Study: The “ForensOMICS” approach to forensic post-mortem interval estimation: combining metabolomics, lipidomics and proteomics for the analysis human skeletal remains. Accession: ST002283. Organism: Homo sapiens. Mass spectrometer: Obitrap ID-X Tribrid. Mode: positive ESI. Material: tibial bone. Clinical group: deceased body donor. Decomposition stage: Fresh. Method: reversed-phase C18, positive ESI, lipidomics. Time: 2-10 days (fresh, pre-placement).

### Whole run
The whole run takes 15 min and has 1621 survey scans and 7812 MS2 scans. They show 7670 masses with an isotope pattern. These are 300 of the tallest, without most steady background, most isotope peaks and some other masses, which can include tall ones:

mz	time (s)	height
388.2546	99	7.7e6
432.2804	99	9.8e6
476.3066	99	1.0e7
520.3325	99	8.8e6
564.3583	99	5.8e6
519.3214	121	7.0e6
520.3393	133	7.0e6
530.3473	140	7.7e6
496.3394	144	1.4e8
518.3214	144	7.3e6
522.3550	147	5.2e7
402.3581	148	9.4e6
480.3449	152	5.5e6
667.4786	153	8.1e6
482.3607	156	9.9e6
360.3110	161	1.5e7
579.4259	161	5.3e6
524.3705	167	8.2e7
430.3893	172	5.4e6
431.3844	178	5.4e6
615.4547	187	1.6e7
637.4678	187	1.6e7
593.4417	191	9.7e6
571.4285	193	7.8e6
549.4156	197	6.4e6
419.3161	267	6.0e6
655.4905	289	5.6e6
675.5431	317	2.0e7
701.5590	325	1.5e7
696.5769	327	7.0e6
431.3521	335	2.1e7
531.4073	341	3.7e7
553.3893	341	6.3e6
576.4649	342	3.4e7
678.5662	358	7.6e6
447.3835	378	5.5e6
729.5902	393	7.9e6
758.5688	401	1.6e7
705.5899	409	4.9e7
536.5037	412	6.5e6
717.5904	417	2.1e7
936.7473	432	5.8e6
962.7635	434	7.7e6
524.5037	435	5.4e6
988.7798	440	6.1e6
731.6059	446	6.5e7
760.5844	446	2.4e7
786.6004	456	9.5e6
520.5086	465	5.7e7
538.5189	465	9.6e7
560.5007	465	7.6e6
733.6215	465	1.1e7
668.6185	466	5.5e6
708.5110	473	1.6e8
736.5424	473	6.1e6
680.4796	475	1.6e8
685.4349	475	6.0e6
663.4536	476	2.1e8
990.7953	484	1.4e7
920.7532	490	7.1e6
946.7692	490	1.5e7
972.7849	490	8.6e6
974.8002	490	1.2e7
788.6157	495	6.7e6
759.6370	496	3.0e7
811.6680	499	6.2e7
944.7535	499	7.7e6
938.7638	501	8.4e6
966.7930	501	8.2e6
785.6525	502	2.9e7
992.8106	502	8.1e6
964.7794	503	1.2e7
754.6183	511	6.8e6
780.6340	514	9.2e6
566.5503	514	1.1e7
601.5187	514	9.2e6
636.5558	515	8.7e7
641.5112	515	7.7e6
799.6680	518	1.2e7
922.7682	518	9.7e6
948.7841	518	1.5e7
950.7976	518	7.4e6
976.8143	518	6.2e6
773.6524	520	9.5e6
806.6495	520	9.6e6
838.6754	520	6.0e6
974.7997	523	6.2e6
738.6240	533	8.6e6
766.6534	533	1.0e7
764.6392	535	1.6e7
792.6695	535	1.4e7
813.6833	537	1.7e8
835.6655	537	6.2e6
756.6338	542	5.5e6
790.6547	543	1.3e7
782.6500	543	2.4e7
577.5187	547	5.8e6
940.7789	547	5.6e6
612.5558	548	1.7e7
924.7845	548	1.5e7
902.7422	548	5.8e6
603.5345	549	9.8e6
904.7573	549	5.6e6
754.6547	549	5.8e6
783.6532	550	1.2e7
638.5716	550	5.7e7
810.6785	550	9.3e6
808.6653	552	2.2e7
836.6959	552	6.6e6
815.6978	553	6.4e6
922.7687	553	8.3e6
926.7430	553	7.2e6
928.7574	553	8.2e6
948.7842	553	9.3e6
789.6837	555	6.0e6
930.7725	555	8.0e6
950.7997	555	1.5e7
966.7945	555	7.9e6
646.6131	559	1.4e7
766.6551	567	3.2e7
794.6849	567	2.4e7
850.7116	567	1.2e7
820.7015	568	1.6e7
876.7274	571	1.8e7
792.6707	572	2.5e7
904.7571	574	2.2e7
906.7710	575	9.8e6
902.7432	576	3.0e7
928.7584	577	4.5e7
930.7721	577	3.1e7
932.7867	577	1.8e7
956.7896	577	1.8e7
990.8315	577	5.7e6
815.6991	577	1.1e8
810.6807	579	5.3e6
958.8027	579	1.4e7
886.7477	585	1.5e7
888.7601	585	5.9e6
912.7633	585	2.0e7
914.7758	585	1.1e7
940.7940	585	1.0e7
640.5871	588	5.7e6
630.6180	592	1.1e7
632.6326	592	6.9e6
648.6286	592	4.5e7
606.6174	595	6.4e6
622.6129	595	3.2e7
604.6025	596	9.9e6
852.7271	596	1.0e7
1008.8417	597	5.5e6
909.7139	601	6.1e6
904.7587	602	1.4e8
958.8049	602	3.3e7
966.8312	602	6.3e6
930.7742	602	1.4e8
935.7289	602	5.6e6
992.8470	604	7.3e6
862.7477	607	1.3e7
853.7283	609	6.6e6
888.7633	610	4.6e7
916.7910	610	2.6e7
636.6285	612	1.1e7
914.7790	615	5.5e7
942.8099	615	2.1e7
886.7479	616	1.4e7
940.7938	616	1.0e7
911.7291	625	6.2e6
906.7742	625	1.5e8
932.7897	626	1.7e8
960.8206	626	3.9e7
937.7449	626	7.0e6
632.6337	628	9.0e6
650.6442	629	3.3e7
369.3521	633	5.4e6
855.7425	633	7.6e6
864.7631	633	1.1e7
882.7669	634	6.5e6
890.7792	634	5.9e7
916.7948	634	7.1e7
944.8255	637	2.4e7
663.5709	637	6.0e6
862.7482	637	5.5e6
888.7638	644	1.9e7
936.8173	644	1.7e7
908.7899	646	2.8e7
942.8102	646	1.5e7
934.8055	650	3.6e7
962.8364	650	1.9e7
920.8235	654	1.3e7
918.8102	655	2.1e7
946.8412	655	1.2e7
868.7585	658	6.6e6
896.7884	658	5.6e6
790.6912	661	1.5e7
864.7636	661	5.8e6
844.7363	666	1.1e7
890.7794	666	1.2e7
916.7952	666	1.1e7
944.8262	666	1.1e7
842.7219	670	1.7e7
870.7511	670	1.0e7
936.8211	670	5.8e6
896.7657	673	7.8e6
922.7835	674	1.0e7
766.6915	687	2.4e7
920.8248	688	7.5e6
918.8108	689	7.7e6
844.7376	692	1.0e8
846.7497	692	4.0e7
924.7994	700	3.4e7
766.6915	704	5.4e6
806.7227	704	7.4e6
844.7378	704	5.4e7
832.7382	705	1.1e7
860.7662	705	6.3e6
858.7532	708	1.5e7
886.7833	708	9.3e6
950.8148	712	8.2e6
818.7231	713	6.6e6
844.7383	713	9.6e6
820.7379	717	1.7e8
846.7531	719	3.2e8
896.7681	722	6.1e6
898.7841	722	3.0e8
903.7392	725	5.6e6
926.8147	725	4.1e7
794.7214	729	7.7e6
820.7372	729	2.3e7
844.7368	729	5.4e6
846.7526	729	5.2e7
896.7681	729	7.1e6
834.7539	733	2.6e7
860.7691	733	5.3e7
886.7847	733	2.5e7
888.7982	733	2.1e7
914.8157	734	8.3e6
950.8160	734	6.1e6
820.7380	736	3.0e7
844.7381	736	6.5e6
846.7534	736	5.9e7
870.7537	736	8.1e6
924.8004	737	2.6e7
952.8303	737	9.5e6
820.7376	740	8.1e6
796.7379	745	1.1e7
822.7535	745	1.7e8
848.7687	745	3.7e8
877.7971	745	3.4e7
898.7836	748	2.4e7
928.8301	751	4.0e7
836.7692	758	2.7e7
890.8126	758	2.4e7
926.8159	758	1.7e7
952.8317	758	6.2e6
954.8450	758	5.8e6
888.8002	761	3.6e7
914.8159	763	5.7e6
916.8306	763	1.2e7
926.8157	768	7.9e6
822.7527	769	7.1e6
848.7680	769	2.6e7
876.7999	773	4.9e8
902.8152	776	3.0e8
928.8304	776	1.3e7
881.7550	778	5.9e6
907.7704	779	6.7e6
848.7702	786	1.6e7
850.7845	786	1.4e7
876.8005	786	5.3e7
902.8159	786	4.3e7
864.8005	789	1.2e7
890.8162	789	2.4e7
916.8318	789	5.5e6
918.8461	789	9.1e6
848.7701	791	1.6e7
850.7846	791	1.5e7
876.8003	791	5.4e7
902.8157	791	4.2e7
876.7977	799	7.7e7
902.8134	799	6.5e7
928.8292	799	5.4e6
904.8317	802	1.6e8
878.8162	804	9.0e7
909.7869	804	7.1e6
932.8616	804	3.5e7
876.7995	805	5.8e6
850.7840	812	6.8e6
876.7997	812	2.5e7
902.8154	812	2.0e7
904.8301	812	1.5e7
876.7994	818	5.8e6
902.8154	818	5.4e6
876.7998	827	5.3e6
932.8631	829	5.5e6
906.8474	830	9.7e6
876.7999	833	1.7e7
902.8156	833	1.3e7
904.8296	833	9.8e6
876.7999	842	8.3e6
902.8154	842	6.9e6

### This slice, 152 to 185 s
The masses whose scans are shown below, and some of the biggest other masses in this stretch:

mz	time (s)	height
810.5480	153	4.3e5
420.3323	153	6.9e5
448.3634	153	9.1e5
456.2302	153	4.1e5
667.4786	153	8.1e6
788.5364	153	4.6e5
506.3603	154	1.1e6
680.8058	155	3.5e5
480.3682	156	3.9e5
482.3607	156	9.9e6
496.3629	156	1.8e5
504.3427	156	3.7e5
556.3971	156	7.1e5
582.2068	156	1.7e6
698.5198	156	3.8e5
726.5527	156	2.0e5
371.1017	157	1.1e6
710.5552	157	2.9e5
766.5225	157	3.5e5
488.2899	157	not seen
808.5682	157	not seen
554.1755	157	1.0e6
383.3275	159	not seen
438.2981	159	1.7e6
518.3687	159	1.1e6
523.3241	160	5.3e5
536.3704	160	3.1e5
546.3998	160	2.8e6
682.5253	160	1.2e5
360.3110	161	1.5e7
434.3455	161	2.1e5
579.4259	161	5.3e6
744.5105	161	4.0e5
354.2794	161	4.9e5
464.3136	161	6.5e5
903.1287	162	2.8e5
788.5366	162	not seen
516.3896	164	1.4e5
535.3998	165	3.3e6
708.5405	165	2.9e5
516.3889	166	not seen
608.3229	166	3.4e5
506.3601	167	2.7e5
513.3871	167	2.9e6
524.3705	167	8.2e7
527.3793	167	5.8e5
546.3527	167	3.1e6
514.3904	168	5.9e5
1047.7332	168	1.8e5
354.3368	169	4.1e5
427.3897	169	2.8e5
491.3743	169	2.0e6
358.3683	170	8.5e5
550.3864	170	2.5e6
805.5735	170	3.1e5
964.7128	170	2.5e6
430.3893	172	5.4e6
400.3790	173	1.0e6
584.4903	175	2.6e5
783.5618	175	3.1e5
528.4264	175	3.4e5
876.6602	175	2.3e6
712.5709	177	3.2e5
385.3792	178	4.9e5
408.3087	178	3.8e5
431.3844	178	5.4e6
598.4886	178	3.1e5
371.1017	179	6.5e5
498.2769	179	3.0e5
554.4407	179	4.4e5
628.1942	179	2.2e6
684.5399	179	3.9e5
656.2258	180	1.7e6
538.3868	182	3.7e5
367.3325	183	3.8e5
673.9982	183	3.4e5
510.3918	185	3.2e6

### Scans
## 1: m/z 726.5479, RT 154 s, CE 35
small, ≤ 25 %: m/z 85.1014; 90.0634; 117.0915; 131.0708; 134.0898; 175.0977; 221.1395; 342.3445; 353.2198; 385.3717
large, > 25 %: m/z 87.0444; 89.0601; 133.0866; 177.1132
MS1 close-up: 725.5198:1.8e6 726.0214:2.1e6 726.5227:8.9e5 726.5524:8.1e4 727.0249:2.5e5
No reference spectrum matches. Formula: undetermined. By mass alone: 89.0601 C4H9O2+, 87.0444 C4H7O2+, 85.1014 C6H13+. Commonly read as 89.0601 (polyethylene glycol unit), though other structures fit. The spectrum may be mixed.

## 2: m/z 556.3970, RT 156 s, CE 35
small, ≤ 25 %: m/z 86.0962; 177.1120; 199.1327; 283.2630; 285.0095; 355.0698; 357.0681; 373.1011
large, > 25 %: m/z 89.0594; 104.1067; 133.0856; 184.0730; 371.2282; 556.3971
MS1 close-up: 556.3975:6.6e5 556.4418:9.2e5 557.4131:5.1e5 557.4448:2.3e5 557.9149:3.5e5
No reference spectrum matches. Formula: undetermined. By mass alone: 133.0856 C6H13O3+, 104.1067 C5H14NO+, 89.0594 C4H9O2+, 86.0962 C5H12N+. Commonly read as 133.0856 (polyethylene glycol unit), 104.1067 (choline), 89.0594 (polyethylene glycol unit), though other structures fit. The spectrum may be mixed.

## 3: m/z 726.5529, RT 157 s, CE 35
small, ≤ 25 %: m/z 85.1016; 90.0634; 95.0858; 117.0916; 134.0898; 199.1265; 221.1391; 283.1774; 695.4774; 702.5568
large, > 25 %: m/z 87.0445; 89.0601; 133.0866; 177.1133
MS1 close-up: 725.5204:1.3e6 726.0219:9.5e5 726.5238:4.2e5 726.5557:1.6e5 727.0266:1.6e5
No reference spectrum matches. Formula: undetermined. By mass alone: 95.0858 C7H11+, 85.1016 C6H13+. The spectrum may be mixed.

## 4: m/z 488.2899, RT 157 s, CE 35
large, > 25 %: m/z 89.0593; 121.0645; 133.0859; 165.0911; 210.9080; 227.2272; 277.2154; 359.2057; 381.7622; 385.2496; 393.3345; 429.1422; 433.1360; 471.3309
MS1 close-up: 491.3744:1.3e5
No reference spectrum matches. Formula: undetermined. By mass alone: 165.0911 C10H13O2+, 133.0859 C6H13O3+, 121.0645 C8H9O+, 89.0593 C4H9O2+. Commonly read as 133.0859 (polyethylene glycol unit), 89.0593 (polyethylene glycol unit), though other structures fit.

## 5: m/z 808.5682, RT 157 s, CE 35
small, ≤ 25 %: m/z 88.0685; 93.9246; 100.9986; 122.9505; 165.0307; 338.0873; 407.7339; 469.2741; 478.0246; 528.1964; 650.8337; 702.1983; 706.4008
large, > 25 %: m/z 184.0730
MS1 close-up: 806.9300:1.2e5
Ion C42H83NO11P+, likely [M+H]+ of C42H82NO11P; structure open.

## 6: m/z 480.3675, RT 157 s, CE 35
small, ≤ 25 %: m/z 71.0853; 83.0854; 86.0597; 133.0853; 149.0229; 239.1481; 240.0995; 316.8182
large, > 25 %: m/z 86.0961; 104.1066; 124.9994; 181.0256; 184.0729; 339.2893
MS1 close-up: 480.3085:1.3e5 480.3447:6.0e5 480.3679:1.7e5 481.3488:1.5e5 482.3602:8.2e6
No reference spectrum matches. Formula: undetermined. By mass alone: 133.0853 C6H13O3+, 104.1066 C5H14NO+, 86.0961 C5H12N+, 86.0597 C4H8NO+, 71.0853 C5H11+. Commonly read as 104.1066 (choline), though other structures fit. The spectrum may be mixed.

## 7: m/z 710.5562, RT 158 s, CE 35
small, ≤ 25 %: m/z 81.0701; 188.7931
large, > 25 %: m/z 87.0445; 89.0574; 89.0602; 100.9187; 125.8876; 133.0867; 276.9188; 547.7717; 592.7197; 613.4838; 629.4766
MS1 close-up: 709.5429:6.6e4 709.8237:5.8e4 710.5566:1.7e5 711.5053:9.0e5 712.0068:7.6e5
Tentative composition C41H76NO8+.

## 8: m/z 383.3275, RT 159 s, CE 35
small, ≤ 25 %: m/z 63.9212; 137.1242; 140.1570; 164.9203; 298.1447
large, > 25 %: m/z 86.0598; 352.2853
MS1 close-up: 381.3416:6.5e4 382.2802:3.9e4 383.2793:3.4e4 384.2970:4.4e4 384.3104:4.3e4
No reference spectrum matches. Formula: undetermined. Losses from the precursor: CH5N to 352.2853. By mass alone: 86.0598 C4H8NO+.

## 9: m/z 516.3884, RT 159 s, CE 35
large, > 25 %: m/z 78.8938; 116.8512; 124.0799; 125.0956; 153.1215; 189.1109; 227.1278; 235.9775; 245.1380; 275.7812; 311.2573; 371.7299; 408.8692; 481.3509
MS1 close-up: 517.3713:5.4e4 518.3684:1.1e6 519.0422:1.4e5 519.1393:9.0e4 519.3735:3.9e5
Tentative composition C28H54NO7+. This scan alone may not settle the call.

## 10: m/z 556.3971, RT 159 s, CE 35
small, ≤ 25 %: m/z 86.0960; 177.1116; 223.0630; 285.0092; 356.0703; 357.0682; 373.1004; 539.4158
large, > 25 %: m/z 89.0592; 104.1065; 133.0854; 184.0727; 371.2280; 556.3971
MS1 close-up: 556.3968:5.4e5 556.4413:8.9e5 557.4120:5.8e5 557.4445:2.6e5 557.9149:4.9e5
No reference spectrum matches. Formula: undetermined. By mass alone: 133.0854 C6H13O3+, 104.1065 C5H14NO+, 89.0592 C4H9O2+, 86.0960 C5H12N+. Commonly read as 133.0854 (polyethylene glycol unit), 104.1065 (choline), 89.0592 (polyethylene glycol unit), though other structures fit. The spectrum may be mixed.

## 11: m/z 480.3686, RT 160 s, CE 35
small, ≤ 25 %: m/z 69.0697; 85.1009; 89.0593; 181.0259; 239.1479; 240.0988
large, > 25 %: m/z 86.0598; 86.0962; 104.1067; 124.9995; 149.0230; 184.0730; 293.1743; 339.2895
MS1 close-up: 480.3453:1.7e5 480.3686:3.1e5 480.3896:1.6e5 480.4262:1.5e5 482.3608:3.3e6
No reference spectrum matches. Formula: undetermined. By mass alone: 104.1067 C5H14NO+, 89.0593 C4H9O2+, 86.0962 C5H12N+, 86.0598 C4H8NO+, 85.1009 C6H13+, 69.0697 C5H9+. Commonly read as 104.1067 (choline), 89.0593 (polyethylene glycol unit), though other structures fit. The spectrum may be mixed.

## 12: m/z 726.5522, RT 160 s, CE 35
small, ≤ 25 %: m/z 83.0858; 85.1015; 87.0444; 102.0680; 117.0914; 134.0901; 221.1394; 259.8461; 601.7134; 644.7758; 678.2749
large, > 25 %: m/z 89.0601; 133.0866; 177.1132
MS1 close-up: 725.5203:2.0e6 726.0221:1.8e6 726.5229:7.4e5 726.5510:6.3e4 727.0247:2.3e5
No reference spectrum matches. Formula: undetermined. By mass alone: 89.0601 C4H9O2+, 87.0444 C4H7O2+, 85.1015 C6H13+, 83.0858 C6H11+. Commonly read as 89.0601 (polyethylene glycol unit), though other structures fit. The spectrum may be mixed.

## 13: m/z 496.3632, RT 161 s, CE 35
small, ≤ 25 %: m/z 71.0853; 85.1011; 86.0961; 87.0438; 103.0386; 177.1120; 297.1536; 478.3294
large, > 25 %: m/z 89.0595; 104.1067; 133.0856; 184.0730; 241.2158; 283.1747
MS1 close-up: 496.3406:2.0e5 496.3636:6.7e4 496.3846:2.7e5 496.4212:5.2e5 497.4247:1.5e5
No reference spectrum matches. Formula: undetermined. By mass alone: 133.0856 C6H13O3+, 104.1067 C5H14NO+, 103.0386 C4H7O3+, 89.0595 C4H9O2+, 87.0438 C4H7O2+, 86.0961 C5H12N+, 85.1011 C6H13+, 71.0853 C5H11+. Commonly read as 133.0856 (polyethylene glycol unit), 104.1067 (choline), 89.0595 (polyethylene glycol unit), though other structures fit. The spectrum may be mixed.

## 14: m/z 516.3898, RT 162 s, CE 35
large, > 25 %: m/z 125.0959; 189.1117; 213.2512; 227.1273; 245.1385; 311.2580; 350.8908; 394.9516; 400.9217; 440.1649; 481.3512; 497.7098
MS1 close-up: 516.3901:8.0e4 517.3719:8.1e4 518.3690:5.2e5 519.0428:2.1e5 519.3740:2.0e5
Tentative composition C28H54NO7+.
Peak formulas, by exact mass:
- m/z 125.0959 C8H13O+
- m/z 189.1117 C9H17O4+
- m/z 227.1273 C12H19O4+
- m/z 245.1385 C12H21O5+
- m/z 311.2580 C19H35O3+
- m/z 481.3512 C28H49O6+ (loss of H2O + NH3)

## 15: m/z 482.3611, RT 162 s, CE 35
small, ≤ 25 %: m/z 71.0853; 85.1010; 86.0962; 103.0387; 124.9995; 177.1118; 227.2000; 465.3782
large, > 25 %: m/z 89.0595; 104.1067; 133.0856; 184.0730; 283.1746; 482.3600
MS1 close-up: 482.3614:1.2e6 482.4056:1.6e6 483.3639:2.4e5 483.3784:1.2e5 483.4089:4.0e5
Tentatively the lipid LPC O-16:0 (C24H52NO6P, [M+H]+). (p = 0.50) The spectrum may be mixed.
Peak formulas, by exact mass:
- m/z 71.0853 C5H11+
- m/z 85.1010 C6H13+
- m/z 86.0962 C5H12N+
- m/z 104.1067 C5H14NO+
- m/z 124.9995 C2H6O4P+
- m/z 184.0730 C5H15NO4P+
- m/z 227.2000 C14H27O2+
- m/z 482.3600 C24H53NO6P+ (precursor)

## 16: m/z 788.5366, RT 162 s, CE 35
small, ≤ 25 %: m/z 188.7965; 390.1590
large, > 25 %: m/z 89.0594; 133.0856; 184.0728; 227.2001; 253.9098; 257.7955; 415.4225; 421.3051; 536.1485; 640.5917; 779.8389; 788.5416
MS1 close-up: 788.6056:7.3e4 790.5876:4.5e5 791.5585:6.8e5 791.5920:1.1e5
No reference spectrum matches. Formula: undetermined. By mass alone: 133.0856 C6H13O3+, 89.0594 C4H9O2+. Commonly read as 133.0856 (polyethylene glycol unit), 89.0594 (polyethylene glycol unit), though other structures fit.

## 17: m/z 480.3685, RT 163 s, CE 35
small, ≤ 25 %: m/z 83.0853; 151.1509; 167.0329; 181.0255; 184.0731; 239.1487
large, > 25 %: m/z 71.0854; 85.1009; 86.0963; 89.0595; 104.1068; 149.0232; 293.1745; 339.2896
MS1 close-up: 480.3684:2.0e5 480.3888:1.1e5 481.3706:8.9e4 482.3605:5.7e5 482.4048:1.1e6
Tentative composition C28H50NO5+. This scan alone may not settle the call. (p = 0.75).
Peak formulas, by exact mass:
- m/z 71.0854 C5H11+
- m/z 83.0853 C6H11+
- m/z 85.1009 C6H13+
- m/z 149.0232 C8H5O3+
- m/z 167.0329 C8H7O4+
- m/z 293.1745 C17H25O4+
- m/z 339.2896 C21H39O3+

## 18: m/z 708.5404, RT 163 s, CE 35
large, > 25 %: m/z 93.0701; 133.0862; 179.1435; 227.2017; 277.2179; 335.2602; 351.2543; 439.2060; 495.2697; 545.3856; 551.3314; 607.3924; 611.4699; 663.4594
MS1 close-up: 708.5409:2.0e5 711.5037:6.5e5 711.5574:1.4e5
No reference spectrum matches. Formula: undetermined. By mass alone: 93.0701 C7H9+.

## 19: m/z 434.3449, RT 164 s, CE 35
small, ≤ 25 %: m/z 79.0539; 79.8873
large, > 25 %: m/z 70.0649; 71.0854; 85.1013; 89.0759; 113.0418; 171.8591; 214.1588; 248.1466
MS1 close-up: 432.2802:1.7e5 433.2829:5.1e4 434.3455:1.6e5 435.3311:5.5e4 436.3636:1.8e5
Tentative composition C27H48NOS+. (p = 0.56).
Peak formulas, by exact mass:
- m/z 70.0649 C4H8N+
- m/z 71.0854 C5H11+
- m/z 79.0539 C6H7+
- m/z 85.1013 C6H13+
- m/z 113.0418 C6H9S+
- m/z 214.1588 C15H20N+
- m/z 248.1466 C15H22NS+

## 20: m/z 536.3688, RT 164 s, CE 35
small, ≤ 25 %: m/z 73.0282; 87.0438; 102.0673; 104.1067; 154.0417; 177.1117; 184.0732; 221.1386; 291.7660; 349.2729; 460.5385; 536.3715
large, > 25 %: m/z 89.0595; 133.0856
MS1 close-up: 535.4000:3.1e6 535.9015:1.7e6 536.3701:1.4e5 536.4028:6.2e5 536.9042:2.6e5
Ion C27H55NO7P+, likely [M+H]+ of C27H54NO7P; structure open. This scan alone may not settle the call. (p = 0.88) The spectrum may be mixed.
Chance of each structure for C27H54NO7P [M+H]+:
- CCCCCCC1CC1CCCCCCCCCC(=O)OCC(O)COP(=O)([O-])OCC[N+](C)(C)C, p=0.15
- other, p=0.85
Peak formulas, by exact mass:
- m/z 73.0282 C3H5O2+
- m/z 87.0438 C4H7O2+
- m/z 104.1067 C5H14NO+
- m/z 184.0732 C5H15NO4P+
- m/z 536.3715 C27H55NO7P+ (precursor)

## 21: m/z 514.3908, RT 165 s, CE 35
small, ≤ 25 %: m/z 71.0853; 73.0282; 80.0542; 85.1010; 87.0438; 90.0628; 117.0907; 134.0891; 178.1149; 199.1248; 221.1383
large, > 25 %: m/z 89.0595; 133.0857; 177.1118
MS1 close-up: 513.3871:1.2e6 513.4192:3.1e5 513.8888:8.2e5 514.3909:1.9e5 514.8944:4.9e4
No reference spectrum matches. Formula: undetermined. By mass alone: 133.0857 C6H13O3+, 117.0907 C6H13O2+, 89.0595 C4H9O2+, 87.0438 C4H7O2+, 85.1010 C6H13+, 73.0282 C3H5O2+, 71.0853 C5H11+. Commonly read as 133.0857 (polyethylene glycol unit), 89.0595 (polyethylene glycol unit), though other structures fit. The spectrum may be mixed.

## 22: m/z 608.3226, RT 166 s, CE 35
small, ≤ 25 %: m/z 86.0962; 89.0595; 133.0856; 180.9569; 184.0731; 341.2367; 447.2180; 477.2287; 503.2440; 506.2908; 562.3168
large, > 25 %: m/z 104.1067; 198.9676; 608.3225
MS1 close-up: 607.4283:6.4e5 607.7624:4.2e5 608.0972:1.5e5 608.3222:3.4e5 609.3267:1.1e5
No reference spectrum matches. Formula: undetermined. By mass alone: 133.0856 C6H13O3+, 104.1067 C5H14NO+, 89.0595 C4H9O2+, 86.0962 C5H12N+. Commonly read as 104.1067 (choline), 89.0595 (polyethylene glycol unit), though other structures fit. The spectrum may be mixed.

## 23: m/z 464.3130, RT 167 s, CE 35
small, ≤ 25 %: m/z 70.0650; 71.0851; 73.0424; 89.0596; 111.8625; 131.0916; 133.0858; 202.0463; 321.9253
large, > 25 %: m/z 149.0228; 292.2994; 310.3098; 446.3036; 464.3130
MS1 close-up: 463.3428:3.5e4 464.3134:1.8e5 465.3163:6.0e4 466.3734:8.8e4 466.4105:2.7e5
The ion is C23H47NO6P+. (p = 0.99).
Peak formulas, by exact mass:
- m/z 70.0650 C4H8N+
- m/z 71.0851 C5H11+
- m/z 149.0228 C8H5O3+
- m/z 202.0463 C4H13NO6P+
- m/z 292.2994 C20H38N+
- m/z 310.3098 C20H40NO+
- m/z 464.3130 C23H47NO6P+ (precursor)

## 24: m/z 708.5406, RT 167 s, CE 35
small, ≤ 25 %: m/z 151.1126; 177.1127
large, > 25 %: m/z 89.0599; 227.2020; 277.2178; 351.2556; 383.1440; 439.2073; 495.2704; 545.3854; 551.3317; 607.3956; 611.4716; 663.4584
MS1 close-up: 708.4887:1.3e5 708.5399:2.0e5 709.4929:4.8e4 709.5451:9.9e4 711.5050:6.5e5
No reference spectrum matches. Formula: undetermined. By mass alone: 89.0599 C4H9O2+. Commonly read as 89.0599 (polyethylene glycol unit), though other structures fit.

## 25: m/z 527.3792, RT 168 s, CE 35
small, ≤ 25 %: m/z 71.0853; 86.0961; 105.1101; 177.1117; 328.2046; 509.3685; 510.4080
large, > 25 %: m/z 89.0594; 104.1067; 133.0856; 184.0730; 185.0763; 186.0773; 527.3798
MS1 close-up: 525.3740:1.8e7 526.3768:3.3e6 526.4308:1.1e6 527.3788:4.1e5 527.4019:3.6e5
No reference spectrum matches. Formula: undetermined. By mass alone: 133.0856 C6H13O3+, 104.1067 C5H14NO+, 89.0594 C4H9O2+, 86.0961 C5H12N+, 71.0853 C5H11+. Commonly read as 133.0856 (polyethylene glycol unit), 104.1067 (choline), 89.0594 (polyethylene glycol unit), though other structures fit. The spectrum may be mixed.

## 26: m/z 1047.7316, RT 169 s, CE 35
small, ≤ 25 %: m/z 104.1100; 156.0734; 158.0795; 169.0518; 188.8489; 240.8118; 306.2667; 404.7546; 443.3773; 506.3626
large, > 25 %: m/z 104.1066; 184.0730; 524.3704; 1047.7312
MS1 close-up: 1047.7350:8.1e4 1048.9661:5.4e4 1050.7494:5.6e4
The ion is C52H109N2O14P2+. (p = 0.93).
Peak formulas, by exact mass:
- m/z 104.1066 C5H14NO+
- m/z 184.0730 C5H15NO4P+
- m/z 506.3626 C33H48NO3+
- m/z 1047.7312 C52H109N2O14P2+ (precursor)

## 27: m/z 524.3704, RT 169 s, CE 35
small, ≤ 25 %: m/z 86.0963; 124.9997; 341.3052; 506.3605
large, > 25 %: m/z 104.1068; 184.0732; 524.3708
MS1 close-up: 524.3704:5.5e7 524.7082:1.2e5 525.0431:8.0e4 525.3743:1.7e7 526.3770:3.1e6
lysophosphatidylcholine; LPC 18:0; C26H54NO7P; [M+H]+.
Peak formulas, by exact mass:
- m/z 86.0963 C5H12N+
- m/z 104.1068 C5H14NO+
- m/z 124.9997 C2H6O4P+
- m/z 184.0732 C5H15NO4P+
- m/z 506.3605 C26H53NO6P+ (loss of H2O)
- m/z 524.3708 C26H55NO7P+ (precursor)

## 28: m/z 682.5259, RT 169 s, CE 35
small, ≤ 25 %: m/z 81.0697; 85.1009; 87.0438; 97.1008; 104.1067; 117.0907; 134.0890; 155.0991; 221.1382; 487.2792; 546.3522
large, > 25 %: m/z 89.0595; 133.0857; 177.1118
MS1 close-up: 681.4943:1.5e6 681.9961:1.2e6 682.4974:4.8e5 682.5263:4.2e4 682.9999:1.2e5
Ion C39H72NO8+, likely [M+NH4]+ of C39H68O8; structure open. Another ion of the same compound would help confirm this. (p = 0.72) The spectrum may be mixed.
Peak formulas, by exact mass:
- m/z 81.0697 C6H9+
- m/z 85.1009 C6H13+
- m/z 87.0438 C4H7O2+
- m/z 97.1008 C7H13+
- m/z 117.0907 C6H13O2+

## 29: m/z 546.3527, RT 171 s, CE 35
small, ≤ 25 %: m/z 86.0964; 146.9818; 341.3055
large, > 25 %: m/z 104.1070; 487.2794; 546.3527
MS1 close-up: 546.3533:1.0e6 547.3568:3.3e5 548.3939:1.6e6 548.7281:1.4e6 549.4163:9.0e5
Comes out with scan 27, and together they fit one molecule, C26H54NO7P, as [M+H]+ there and [M+Na]+ here. LPC 18:0, C26H54NO7P, [M+Na]+ (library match).
Peak formulas, by exact mass:
- m/z 86.0964 C5H12N+
- m/z 104.1070 C5H14NO+
- m/z 146.9818 C2H5NaO4P+
- m/z 487.2794 C23H45NaO7P+ (loss of C3H9N)
- m/z 546.3527 C26H54NNaO7P+ (precursor)

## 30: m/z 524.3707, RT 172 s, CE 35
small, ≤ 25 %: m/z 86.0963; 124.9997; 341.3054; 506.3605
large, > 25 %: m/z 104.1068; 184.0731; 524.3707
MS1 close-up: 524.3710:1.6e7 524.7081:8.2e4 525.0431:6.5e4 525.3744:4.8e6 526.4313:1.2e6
Level 3: LPC 18:0 | C26H54NO7P | [M+H]+. The spectrum gives chain length, not branching or attachment site.
Peak formulas, by exact mass:
- m/z 86.0963 C5H12N+
- m/z 104.1068 C5H14NO+
- m/z 124.9997 C2H6O4P+
- m/z 184.0731 C5H15NO4P+
- m/z 506.3605 C26H53NO6P+ (loss of H2O)
- m/z 524.3707 C26H55NO7P+ (precursor)

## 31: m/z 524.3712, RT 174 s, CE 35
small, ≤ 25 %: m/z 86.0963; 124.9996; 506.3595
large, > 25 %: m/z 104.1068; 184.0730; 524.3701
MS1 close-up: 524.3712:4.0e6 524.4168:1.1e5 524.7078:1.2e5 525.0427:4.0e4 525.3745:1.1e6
lysophosphatidylcholine; LPC 18:0; C26H54NO7P; [M+H]+. Branching and the place of the chain on the backbone are not determined.
Peak formulas, by exact mass:
- m/z 86.0963 C5H12N+
- m/z 104.1068 C5H14NO+
- m/z 124.9996 C2H6O4P+
- m/z 184.0730 C5H15NO4P+
- m/z 506.3595 C26H53NO6P+ (loss of H2O)
- m/z 524.3701 C26H55NO7P+ (precursor)

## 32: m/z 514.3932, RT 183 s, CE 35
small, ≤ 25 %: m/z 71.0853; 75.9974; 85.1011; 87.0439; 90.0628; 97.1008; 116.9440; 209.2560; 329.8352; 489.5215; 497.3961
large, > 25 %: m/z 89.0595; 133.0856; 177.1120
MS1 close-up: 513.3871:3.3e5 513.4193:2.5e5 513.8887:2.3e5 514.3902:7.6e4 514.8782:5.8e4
Ion C25H56NO9+, likely [M+NH4]+ of C25H52O9; structure open. (p = 0.92).
Chance of each structure for C25H52O9 [M+NH4]+:
- CCCCCCCCCOCCOCCOCCOCCOCCOCCOCCOCCO, p=0.32
- other, p=0.68
Peak formulas, by exact mass:
- m/z 71.0853 C5H11+
- m/z 85.1011 C6H13+
- m/z 87.0439 C4H7O2+
- m/z 89.0595 C4H9O2+
- m/z 97.1008 C7H13+
- m/z 133.0856 C6H13O3+
- m/z 177.1120 C8H17O4+

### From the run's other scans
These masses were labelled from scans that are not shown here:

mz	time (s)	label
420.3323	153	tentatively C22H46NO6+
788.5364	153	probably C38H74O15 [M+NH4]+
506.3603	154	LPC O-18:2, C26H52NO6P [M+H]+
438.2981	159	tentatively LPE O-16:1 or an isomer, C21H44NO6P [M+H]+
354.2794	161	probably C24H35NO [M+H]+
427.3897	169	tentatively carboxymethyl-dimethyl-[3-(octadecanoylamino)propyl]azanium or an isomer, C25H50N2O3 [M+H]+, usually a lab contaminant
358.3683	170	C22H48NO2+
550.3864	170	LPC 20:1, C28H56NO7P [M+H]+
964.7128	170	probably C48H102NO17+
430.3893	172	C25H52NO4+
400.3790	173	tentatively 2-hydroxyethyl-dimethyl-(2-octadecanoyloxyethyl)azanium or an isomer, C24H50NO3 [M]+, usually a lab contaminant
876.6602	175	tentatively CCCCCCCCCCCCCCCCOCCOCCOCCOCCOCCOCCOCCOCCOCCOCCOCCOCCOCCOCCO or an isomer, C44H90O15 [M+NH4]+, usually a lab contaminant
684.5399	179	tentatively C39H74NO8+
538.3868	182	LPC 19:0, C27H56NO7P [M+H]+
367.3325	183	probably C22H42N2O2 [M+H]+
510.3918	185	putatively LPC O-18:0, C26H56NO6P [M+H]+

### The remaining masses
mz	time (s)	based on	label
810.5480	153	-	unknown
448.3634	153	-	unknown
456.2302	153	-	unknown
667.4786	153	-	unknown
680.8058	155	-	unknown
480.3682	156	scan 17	tentatively C28H50NO5+
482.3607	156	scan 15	tentatively LPC O-16:0, C24H52NO6P [M+H]+ (the spectrum may be mixed)
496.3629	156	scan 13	unknown
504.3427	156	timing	probably [M+Na]+ of the molecule that gives 482.3607 (tentatively LPC O-16:0)
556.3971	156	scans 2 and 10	unknown
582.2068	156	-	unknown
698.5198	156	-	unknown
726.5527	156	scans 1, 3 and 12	unknown
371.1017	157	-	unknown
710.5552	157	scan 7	tentatively C41H76NO8+
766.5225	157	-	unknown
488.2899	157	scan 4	unknown
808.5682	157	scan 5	probably C42H82NO11P [M+H]+ (not in the survey scan, so doubtful)
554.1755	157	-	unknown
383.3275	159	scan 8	unknown
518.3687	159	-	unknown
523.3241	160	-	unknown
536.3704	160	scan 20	probably C27H54NO7P [M+H]+ (the spectrum may be mixed)
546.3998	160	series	likely an ethoxylated polymer, in a series 44.026 Da apart in neutral mass
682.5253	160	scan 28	probably C39H68O8 [M+NH4]+ (the spectrum may be mixed)
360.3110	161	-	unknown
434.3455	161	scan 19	tentatively C27H48NOS+
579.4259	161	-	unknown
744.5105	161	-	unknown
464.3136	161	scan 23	C23H47NO6P+
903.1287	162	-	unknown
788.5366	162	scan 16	unknown
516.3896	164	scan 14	tentatively C28H54NO7+
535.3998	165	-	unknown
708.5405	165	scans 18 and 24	unknown
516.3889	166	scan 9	tentatively C28H54NO7+ (not in the survey scan, so doubtful)
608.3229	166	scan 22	unknown
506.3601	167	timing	probably an in-source fragment of the molecule that gives 524.3705 (LPC 18:0)
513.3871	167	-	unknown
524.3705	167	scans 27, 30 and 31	LPC 18:0, C26H54NO7P [M+H]+
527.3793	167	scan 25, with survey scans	probably an isotope peak of 524.3705
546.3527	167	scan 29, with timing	probably [M+Na]+ of the molecule that gives 524.3705 (LPC 18:0)
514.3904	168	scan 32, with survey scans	probably an isotope peak of 513.3871, and not the ion that its scan alone suggests
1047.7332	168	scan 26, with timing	probably [2M+H]+ of the molecule that gives 524.3705 (LPC 18:0)
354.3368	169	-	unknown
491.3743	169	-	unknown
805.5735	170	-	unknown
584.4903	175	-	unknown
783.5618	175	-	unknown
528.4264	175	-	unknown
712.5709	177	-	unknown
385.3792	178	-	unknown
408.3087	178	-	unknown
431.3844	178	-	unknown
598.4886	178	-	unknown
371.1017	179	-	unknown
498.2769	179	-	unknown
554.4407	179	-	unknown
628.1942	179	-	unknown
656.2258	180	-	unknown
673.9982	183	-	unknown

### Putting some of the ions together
- At 156 s, 2 masses probably come from one molecule, tentatively LPC O-16:0 (C24H52NO6P): 482.3607 [M+H]+ and 504.3427 [M+Na]+.
- At 167 s, 4 masses probably come from one molecule, LPC 18:0 (C26H54NO7P): 524.3705 [M+H]+, 546.3527 [M+Na]+, 1047.7332 [2M+H]+ and 506.3601 fragment.